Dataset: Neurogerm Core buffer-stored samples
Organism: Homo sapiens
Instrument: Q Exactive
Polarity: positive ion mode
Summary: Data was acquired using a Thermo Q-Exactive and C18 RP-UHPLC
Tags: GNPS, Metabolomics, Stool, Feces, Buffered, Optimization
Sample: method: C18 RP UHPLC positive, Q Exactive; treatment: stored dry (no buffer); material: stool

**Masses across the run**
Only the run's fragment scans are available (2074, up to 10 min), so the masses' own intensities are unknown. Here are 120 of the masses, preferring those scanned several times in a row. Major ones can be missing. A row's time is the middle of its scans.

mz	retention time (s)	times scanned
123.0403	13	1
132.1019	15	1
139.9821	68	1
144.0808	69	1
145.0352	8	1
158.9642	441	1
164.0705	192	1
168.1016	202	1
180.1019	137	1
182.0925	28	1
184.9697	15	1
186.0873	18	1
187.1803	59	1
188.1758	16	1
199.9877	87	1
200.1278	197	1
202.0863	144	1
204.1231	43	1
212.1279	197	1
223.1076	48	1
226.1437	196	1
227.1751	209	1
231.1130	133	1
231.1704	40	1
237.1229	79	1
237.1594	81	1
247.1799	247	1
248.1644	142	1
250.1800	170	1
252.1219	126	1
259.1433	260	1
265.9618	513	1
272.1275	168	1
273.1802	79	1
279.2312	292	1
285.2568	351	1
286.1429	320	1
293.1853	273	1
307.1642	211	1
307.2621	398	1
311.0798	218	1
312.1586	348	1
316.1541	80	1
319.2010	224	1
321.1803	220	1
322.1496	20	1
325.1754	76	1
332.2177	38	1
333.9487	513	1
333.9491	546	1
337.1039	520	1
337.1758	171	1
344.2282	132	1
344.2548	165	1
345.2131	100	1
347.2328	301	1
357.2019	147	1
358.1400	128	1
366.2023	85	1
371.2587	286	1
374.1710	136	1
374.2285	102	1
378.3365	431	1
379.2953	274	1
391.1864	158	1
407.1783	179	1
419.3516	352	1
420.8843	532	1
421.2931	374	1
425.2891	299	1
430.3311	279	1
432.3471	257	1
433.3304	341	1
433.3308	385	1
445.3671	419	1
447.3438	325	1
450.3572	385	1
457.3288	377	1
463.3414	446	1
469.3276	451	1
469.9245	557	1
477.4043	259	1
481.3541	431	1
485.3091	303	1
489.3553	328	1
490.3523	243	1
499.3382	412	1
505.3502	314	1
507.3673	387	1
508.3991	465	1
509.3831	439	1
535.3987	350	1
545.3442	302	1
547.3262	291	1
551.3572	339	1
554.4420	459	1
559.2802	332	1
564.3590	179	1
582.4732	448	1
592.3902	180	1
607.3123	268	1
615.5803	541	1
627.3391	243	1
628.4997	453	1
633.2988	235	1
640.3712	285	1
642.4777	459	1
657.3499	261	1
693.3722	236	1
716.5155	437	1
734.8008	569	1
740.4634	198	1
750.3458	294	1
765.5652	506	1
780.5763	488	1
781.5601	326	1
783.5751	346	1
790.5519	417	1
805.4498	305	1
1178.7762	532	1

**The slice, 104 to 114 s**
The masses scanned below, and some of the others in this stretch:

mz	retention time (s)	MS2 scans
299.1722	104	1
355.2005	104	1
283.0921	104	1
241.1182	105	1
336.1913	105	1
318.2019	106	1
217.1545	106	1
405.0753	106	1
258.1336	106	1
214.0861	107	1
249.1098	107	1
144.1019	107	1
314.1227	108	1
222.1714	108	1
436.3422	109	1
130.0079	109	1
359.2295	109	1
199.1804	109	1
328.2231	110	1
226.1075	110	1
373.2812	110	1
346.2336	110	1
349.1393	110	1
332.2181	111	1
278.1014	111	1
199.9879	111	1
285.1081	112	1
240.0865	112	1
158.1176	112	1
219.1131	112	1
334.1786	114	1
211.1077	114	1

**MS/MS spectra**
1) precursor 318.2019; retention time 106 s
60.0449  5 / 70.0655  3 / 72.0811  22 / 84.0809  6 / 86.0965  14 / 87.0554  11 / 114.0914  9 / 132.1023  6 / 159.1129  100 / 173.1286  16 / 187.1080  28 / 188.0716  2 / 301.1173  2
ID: Ion C14H28N3O5+, likely [M+H]+ of C14H27N3O5; structure open. Estimated probability 0.98. Likely class: Carboxylic acids and derivatives.
Structure candidates for C14H27N3O5 [M+H]+, most likely first: Ser-Val-Leu, CC(C)CC(NC(=O)C(NC(=O)C(N)CO)C(C)C)C(=O)O (15%) | Ser-Val-Ile, CCC(C)C(NC(=O)C(NC(=O)C(N)CO)C(C)C)C(=O)O (12%) | something else (73%)
Assigned peaks: 60.0449 C2H6NO+ | 72.0811 C4H10N+ | 84.0809 C5H10N+ | 86.0965 C5H12N+ | 87.0554 C3H7N2O+ | 114.0914 C6H12NO+ | 132.1023 C6H14NO2+ (loss of C8H14N2O3) | 159.1129 C7H15N2O2+ (loss of C7H13NO3) | 173.1286 C8H17N2O2+ (loss of C6H11NO3) | 187.1080 C8H15N2O3+ (loss of C6H13NO2)

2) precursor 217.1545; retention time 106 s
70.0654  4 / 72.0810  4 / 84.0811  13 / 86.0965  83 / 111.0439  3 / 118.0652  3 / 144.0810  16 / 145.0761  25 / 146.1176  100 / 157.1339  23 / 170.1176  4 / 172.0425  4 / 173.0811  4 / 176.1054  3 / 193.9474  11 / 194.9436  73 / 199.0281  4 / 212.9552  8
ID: Ion C10H21N2O3+, likely [M+H]+ of C10H20N2O3; structure open. Estimated probability 0.92. Likely class: Carboxylic acids and derivatives.
Assigned peaks: 72.0810 C4H10N+ (loss of C6H11NO3) | 84.0811 C5H10N+ (loss of C5H11NO3) | 86.0965 C5H12N+ (loss of C5H9NO3) | 146.1176 C7H16NO2+ (loss of C3H5NO) | 157.1339 C8H17N2O+ (loss of C2H4O2) | 170.1176 C9H16NO2+ (loss of CH5NO)

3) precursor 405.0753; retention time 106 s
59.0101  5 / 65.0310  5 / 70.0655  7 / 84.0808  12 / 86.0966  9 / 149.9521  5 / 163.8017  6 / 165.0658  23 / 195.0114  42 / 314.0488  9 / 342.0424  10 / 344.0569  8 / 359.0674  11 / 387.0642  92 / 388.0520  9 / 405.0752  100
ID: Losses from the precursor: H2O to 387.0642. Low-mass fragments fit 86.0966 C5H12N+, 84.0808 C5H10N+, 70.0655 C4H8N+. Ranked ion formulas (unconfirmed): C10H21N4O9S2+ 0.09. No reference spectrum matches.

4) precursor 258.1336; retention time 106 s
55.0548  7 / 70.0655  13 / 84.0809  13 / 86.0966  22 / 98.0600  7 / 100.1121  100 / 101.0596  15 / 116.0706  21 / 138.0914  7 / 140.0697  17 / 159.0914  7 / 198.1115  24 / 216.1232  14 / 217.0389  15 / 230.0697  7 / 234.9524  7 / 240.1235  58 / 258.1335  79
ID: Tentative composition C12H20NO5+. Estimated probability 0.81.
Assigned peaks: 55.0548 C4H7+ | 70.0655 C4H8N+ (loss of C8H12O5) | 84.0809 C5H10N+ (loss of C7H10O5) | 86.0966 C5H12N+ (loss of C7H8O5) | 98.0600 C5H8NO+ (loss of C7H12O4) | 100.1121 C6H14N+ (loss of C6H6O5) | 101.0596 C5H9O2+ (loss of C7H11NO3) | 116.0706 C5H10NO2+ (loss of C7H10O3) | 138.0914 C8H12NO+ (loss of C4H8O4) | 140.0697 C7H10NO2+ (loss of C5H10O3) | 198.1115 C10H16NO3+ (loss of C2H4O2) | 216.1232 C10H18NO4+ (loss of C2H2O) | 240.1235 C12H18NO4+ (loss of H2O) | 258.1335 C12H20NO5+ (precursor)

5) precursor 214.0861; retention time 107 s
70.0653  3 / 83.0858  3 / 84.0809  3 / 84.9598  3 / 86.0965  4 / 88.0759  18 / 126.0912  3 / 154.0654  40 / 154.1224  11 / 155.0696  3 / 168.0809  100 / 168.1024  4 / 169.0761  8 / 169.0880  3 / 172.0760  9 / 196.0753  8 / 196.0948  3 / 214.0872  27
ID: The ion is C13H12NO2+. Estimated probability 1.00.
Assigned peaks: 154.0654 C11H8N+ (loss of C2H4O2) | 168.0809 C12H10N+ (loss of CH2O2) | 172.0760 C11H10NO+ (loss of C2H2O) | 196.0753 C13H10NO+ (loss of H2O) | 214.0872 C13H12NO2+ (precursor)

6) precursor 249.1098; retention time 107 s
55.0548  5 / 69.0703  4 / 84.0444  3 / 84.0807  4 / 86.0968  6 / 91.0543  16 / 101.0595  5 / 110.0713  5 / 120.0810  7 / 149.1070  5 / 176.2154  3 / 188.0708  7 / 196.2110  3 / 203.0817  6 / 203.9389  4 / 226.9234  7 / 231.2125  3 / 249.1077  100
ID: Low-mass fragments fit 120.0810 C8H10N+, 110.0713 C5H8N3+, 91.0543 C7H7+, 86.0968 C5H12N+, 84.0807 C5H10N+, 84.0444 C4H6NO+, 69.0703 C5H9+, 55.0548 C4H7+. No formula scored well. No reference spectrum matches.

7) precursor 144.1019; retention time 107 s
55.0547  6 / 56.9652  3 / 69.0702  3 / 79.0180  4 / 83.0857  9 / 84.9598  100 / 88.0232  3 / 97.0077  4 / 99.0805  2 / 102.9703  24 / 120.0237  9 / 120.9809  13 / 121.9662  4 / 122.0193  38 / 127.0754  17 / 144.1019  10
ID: Tentative composition C7H14NO2+. Much of the strong signal is not assigned to this ion.

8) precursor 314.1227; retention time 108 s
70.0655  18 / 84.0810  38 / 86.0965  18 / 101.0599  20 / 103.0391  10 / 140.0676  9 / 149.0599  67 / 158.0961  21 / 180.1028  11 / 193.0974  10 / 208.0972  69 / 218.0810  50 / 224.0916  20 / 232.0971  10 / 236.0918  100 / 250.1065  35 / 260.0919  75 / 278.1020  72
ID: Ion C14H20NO7+, likely [M+H]+ of C14H19NO7; structure open. Estimated probability 0.97.
Assigned peaks: 70.0655 C4H8N+ | 84.0810 C5H10N+ | 86.0965 C5H12N+ | 101.0599 C5H9O2+ | 103.0391 C4H7O3+ | 149.0599 C9H9O2+ (loss of C5H11NO5) | 158.0961 C11H12N+ (loss of C3H8O7) | 180.1028 C10H14NO2+ (loss of C4H6O5) | 208.0972 C11H14NO3+ (loss of C3H6O4) | 218.0810 C12H12NO3+ | 224.0916 C11H14NO4+ (loss of C3H6O3) | 232.0971 C13H14NO3+ | 236.0918 C12H14NO4+ (loss of C2H6O3) | 250.1065 C13H16NO4+ (loss of CH2O2 + H2O) | 260.0919 C14H14NO4+ (loss of 3 H2O) | 278.1020 C14H16NO5+ (loss of 2 H2O)

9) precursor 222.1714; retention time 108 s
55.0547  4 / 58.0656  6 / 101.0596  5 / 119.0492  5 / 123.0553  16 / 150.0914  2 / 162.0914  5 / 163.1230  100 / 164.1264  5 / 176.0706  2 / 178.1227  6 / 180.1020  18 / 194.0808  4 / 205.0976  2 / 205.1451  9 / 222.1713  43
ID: Ion C11H20N5+, likely [M+H]+ of C11H19N5; structure open. Estimated probability 0.72.
Assigned peaks: 55.0547 C4H7+ (loss of C7H13N5) | 58.0656 C3H8N+ (loss of C8H12N4) | 163.1230 C10H15N2+ (loss of CH5N3) | 205.1451 C11H17N4+ (loss of NH3) | 222.1713 C11H20N5+ (precursor)

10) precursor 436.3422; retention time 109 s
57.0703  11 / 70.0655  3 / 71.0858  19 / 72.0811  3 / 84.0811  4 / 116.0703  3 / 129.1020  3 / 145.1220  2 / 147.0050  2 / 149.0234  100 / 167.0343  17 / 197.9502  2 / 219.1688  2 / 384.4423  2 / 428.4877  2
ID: Ion C26H46NO4+, likely [M+NH4]+ of C26H42O4; structure open. Estimated probability 0.98. Likely class: Benzene and substituted derivatives.
Assigned peaks: 57.0703 C4H9+ | 71.0858 C5H11+ | 149.0234 C8H5O3+ | 167.0343 C8H7O4+

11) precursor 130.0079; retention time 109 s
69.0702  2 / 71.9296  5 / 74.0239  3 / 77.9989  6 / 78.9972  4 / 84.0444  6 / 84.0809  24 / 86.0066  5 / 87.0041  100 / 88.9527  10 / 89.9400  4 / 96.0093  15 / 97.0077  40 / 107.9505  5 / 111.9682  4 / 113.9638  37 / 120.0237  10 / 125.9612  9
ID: No formula scored well. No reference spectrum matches.

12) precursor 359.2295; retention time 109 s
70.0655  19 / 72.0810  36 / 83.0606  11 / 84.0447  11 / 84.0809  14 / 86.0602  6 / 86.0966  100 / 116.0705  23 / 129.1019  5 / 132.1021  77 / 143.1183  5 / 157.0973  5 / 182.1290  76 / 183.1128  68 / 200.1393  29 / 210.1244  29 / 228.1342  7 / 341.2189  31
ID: Tentatively Gln-Val-Leu, CC(C)CC(NC(=O)C(NC(=O)C(N)CCC(N)=O)C(C)C)C(=O)O or a related isomer (C16H30N4O5, [M+H]+). Estimated probability 0.51.
Structure candidates for C16H30N4O5 [M+H]+, most likely first: Gln-Val-Leu, CC(C)CC(NC(=O)C(NC(=O)C(N)CCC(N)=O)C(C)C)C(=O)O (33%) | Gln-Val-Ile, CCC(C)C(NC(=O)C(NC(=O)C(N)CCC(N)=O)C(C)C)C(=O)O (12%) | something else (55%)
Assigned peaks: 70.0655 C4H8N+ | 72.0810 C4H10N+ | 83.0606 C4H7N2+ | 84.0447 C4H6NO+ | 84.0809 C5H10N+ | 86.0602 C4H8NO+ | 86.0966 C5H12N+ | 116.0705 C5H10NO2+ | 129.1019 C6H13N2O+ | 132.1021 C6H14NO2+ | 143.1183 C7H15N2O+ | 157.0973 C7H13N2O2+ | 182.1290 C9H16N3O+ (loss of C7H15NO4) | 183.1128 C9H15N2O2+ (loss of C7H16N2O3) | 200.1393 C9H18N3O2+ (loss of C7H13NO3) | 210.1244 C10H16N3O2+ (loss of C6H15NO3) | 228.1342 C10H18N3O3+ (loss of C6H13NO2) | 341.2189 C16H29N4O4+ (loss of H2O)

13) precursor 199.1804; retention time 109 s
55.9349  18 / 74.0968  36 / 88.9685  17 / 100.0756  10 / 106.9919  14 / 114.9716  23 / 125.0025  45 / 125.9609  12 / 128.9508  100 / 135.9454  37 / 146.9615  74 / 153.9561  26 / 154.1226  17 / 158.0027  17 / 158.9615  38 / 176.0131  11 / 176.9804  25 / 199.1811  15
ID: Tentative composition C11H23N2O+. May be an in-source fragment. Much of the strong signal is not assigned to this ion.

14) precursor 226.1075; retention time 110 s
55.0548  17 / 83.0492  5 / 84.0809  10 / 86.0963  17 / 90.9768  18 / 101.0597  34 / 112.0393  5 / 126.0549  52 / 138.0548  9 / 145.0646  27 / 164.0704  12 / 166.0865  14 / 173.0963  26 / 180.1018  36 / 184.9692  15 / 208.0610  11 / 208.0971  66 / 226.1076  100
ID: Ion C11H16NO4+, likely [M+H]+ of C11H15NO4; structure open. Estimated probability 0.93.
Structure candidates for C11H15NO4 [M+H]+, most likely first: 5-(3,4-dimethyl-2,5-dioxopyrrol-1-yl)pentanoic acid, CC1=C(C)C(=O)N(CCCCC(=O)O)C1=O (14%) | Cc1cc(O)cc(=O)n1CCCCC(=O)O (in silico) (9%) | 5-(3-hydroxy-2-methyl-4-oxo-1-pyridinyl)pentanoic acid, Cc1c(O)c(=O)ccn1CCCCC(=O)O (3%) | something else (74%)
Assigned peaks: 55.0548 C4H7+ (loss of C7H9NO4) | 83.0492 C5H7O+ (loss of C6H9NO3) | 84.0809 C5H10N+ (loss of C6H6O4) | 86.0963 C5H12N+ (loss of C6H4O4) | 101.0597 C5H9O2+ (loss of C6H7NO2) | 112.0393 C5H6NO2+ (loss of C6H10O2) | 126.0549 C6H8NO2+ (loss of C5H8O2) | 138.0548 C7H8NO2+ (loss of C4H8O2) | 145.0646 C10H9O+ | 164.0704 C9H10NO2+ (loss of C2H6O2) | 166.0865 C9H12NO2+ (loss of C2H4O2) | 180.1018 C10H14NO2+ (loss of CH2O2) | 208.0971 C11H14NO3+ (loss of H2O) | 226.1076 C11H16NO4+ (precursor)

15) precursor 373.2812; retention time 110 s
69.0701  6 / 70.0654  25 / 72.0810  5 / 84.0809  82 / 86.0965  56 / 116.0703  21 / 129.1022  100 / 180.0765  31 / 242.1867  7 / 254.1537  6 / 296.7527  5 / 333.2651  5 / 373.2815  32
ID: Tentatively Leu-Lys-Leu, CC(C)CC(N)C(=O)NC(CCCCN)C(=O)NC(CC(C)C)C(=O)O or a related isomer (C18H36N4O4, [M+H]+). Estimated probability 0.52. Likely class: Polypeptides.
Assigned peaks: 69.0701 C5H9+ | 70.0654 C4H8N+ | 72.0810 C4H10N+ | 84.0809 C5H10N+ | 86.0965 C5H12N+ | 116.0703 C5H10NO2+ | 129.1022 C6H13N2O+ | 180.0765 C8H10N3O2+ | 242.1867 C12H24N3O2+ (loss of C6H13NO2) | 373.2815 C18H37N4O4+ (precursor)

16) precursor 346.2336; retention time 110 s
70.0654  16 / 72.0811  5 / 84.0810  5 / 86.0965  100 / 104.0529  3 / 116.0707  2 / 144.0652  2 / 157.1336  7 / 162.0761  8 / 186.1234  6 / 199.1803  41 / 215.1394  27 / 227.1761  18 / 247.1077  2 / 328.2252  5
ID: Ion C16H32N3O5+, likely [M+H]+ of C16H31N3O5; structure open. Estimated probability 0.97.
Assigned peaks: 70.0654 C4H8N+ | 72.0811 C4H10N+ | 84.0810 C5H10N+ | 86.0965 C5H12N+ | 157.1336 C8H17N2O+ (loss of C8H15NO4) | 162.0761 C6H12NO4+ (loss of C10H20N2O) | 186.1234 C8H16N3O2+ (loss of C8H16O3) | 199.1803 C11H23N2O+ (loss of C5H9NO4) | 215.1394 C10H19N2O3+ (loss of C6H13NO2) | 227.1761 C12H23N2O2+ (loss of C4H9NO3)

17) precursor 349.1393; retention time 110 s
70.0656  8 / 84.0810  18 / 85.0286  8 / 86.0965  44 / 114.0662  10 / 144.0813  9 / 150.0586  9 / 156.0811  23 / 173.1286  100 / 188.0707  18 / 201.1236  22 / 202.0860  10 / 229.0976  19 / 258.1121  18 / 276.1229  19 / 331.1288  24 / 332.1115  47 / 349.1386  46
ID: The ion is C17H21N2O6+. Estimated probability 1.00.
Assigned peaks: 70.0656 C4H8N+ | 84.0810 C5H10N+ | 85.0286 C4H5O2+ | 86.0965 C5H12N+ | 144.0813 C10H10N+ | 156.0811 C11H10N+ (loss of C6H11NO6) | 188.0707 C11H10NO2+ (loss of C6H11NO4) | 201.1236 C9H17N2O3+ (loss of C8H4O3) | 202.0860 C12H12NO2+ (loss of C5H9NO4) | 229.0976 C13H13N2O2+ (loss of C4H8O4) | 258.1121 C15H16NO3+ (loss of C2H5NO3) | 276.1229 C15H18NO4+ (loss of C2H3NO2) | 331.1288 C17H19N2O5+ (loss of H2O) | 332.1115 C17H18NO6+ (loss of NH3) | 349.1386 C17H21N2O6+ (precursor)

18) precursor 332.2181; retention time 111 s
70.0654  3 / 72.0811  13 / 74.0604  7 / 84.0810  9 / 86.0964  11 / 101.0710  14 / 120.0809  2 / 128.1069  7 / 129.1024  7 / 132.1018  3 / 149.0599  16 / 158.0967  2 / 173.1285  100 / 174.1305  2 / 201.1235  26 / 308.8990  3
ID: Ion C15H30N3O5+, likely [M+H]+ of C15H29N3O5; structure open. Estimated probability 0.97.
Structure candidates for C15H29N3O5 [M+H]+, most likely first: Thr-Val-Leu, CC(C)CC(NC(=O)C(NC(=O)C(N)C(C)O)C(C)C)C(=O)O (21%) | Thr-Val-Ile, CCC(C)C(NC(=O)C(NC(=O)C(N)C(C)O)C(C)C)C(=O)O (9%) | something else (70%)
Assigned peaks: 72.0811 C4H10N+ | 74.0604 C3H8NO+ | 84.0810 C5H10N+ | 86.0964 C5H12N+ | 101.0710 C4H9N2O+ | 128.1069 C7H14NO+ | 129.1024 C6H13N2O+ | 149.0599 C9H9O2+ | 173.1285 C8H17N2O2+ (loss of C7H13NO3) | 201.1235 C9H17N2O3+ (loss of C6H13NO2)

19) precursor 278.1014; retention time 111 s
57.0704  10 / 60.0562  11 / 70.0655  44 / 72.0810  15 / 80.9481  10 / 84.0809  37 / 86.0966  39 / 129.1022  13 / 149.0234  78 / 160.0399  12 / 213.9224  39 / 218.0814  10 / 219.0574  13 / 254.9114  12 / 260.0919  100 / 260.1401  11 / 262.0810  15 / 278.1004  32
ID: Comes out with scan 8, and together they fit one molecule, C14H19NO7, as [M+H]+ there and [M+H-2H2O]+ here. The ion is then C14H16NO5+.
Assigned peaks: 57.0704 C4H9+ | 70.0655 C4H8N+ | 72.0810 C4H10N+ | 84.0809 C5H10N+ (loss of C9H6O5) | 149.0234 C8H5O3+ (loss of C6H11NO2) | 160.0399 C9H6NO2+ (loss of C5H10O3) | 218.0814 C12H12NO3+ (loss of C2H4O2) | 260.0919 C14H14NO4+ (loss of H2O) | 278.1004 C14H16NO5+ (precursor)

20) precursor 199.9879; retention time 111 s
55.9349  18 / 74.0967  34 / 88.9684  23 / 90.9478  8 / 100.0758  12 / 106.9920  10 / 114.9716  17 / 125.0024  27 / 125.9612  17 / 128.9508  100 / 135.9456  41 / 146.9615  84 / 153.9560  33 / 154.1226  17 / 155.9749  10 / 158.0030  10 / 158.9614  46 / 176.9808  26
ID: Reads as inorganic or metal-containing ion. Estimated probability 0.80.

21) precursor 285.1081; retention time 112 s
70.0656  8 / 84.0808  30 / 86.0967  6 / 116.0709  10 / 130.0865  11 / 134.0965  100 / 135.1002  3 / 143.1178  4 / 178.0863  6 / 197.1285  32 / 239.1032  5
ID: Ion C12H17N2O6+; neutral C12H16N2O6, RDBE 6; structure open.
Assigned peaks: 70.0656 C4H8N+ | 84.0808 C5H10N+ | 86.0967 C5H12N+ (loss of C7H5NO6) | 116.0709 C5H10NO2+ (loss of C7H7NO4) | 130.0865 C6H12NO2+ (loss of C6H5NO4) | 134.0965 C9H12N+ (loss of C3H5NO6) | 178.0863 C10H12NO2+ (loss of C2H5NO4) | 197.1285 C10H17N2O2+ (loss of C2O4) | 239.1032 C11H15N2O4+ (loss of CH2O2)

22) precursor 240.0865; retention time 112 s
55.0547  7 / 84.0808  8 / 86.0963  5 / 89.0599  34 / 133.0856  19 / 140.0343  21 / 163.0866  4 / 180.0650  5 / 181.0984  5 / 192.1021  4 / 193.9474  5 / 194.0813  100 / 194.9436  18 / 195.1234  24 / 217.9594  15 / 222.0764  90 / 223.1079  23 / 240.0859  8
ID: The ion is C11H14NO5+. Estimated probability 1.00.
Assigned peaks: 55.0547 C4H7+ (loss of C7H7NO5) | 84.0808 C5H10N+ (loss of C6H4O5) | 89.0599 C4H9O2+ (loss of C7H5NO3) | 140.0343 C6H6NO3+ (loss of C5H8O2) | 180.0650 C9H10NO3+ (loss of C2H4O2) | 194.0813 C10H12NO3+ (loss of CH2O2) | 222.0764 C11H12NO4+ (loss of H2O) | 240.0859 C11H14NO5+ (precursor)

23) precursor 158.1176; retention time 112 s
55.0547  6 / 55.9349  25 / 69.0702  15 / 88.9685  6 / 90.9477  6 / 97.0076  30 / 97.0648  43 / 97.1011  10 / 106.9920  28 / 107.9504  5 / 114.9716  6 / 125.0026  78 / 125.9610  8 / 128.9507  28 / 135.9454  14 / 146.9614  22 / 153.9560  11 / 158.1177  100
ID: The ion is C8H16NO2+. A better scan would help confirm this. Much of the strong signal is not assigned to this ion.

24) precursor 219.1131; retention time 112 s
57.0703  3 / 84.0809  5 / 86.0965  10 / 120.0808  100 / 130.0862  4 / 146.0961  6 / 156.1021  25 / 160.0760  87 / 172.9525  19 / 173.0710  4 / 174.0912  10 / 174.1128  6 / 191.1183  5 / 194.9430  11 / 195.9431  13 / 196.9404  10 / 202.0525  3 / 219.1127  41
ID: Tentative composition C12H15N2O2+. Estimated probability 0.79.
Assigned peaks: 84.0809 C5H10N+ (loss of C7H5NO2) | 120.0808 C8H10N+ (loss of C4H5NO2) | 130.0862 C6H12NO2+ (loss of C6H3N) | 146.0961 C10H12N+ (loss of C2H3NO2) | 160.0760 C10H10NO+ (loss of C2H5NO) | 173.0710 C10H9N2O+ (loss of C2H6O) | 174.0912 C11H12NO+ (loss of CH3NO) | 191.1183 C11H15N2O+ (loss of CO) | 219.1127 C12H15N2O2+ (precursor)

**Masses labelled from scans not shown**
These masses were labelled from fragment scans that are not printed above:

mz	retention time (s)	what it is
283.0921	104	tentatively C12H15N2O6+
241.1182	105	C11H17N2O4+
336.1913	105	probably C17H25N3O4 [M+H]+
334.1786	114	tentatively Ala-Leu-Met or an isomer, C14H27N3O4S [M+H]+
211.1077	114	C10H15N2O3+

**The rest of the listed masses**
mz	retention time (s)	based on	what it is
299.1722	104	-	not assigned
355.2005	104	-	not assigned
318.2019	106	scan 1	probably C14H27N3O5 [M+H]+
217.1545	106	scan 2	probably C10H20N2O3 [M+H]+
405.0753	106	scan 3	not assigned
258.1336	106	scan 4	tentatively C12H20NO5+
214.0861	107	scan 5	C13H12NO2+
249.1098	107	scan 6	not assigned
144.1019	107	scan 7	tentatively C7H14NO2+ (the spectrum may be mixed)
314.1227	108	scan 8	probably C14H19NO7 [M+H]+
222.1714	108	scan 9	probably C11H19N5 [M+H]+
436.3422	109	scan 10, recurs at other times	probably C26H42O4 [M+NH4]+ (perhaps background, or a peak's tail)
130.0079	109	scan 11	not assigned
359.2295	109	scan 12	tentatively Gln-Val-Leu or an isomer, C16H30N4O5 [M+H]+
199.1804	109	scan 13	tentatively C11H23N2O+ (the spectrum may be mixed)
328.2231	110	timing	probably [M+H-H2O]+ of the molecule that gives 346.2336 (C16H31N3O5)
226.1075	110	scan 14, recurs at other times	probably C11H15NO4 [M+H]+ (perhaps background, or a peak's tail)
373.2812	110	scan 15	tentatively Leu-Lys-Leu or an isomer, C18H36N4O4 [M+H]+
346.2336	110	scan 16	probably C16H31N3O5 [M+H]+
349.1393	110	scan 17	C17H21N2O6+
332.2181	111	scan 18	probably C15H29N3O5 [M+H]+
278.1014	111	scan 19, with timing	probably [M+H-2H2O]+ of the molecule that gives 314.1227 (C14H19NO7)
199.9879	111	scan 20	probably an inorganic or metal-containing ion
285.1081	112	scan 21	C12H17N2O6+
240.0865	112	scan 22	C11H14NO5+
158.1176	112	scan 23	probably C8H16NO2+ (the spectrum may be mixed)
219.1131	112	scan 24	tentatively C12H15N2O2+

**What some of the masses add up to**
- At 108 s, 2 masses probably come from one molecule, C14H19NO7: 314.1227 [M+H]+ and 278.1014 [M+H-2H2O]+.
- At 110 s, 2 masses probably come from one molecule, C16H31N3O5: 346.2336 [M+H]+ and 328.2231 [M+H-H2O]+.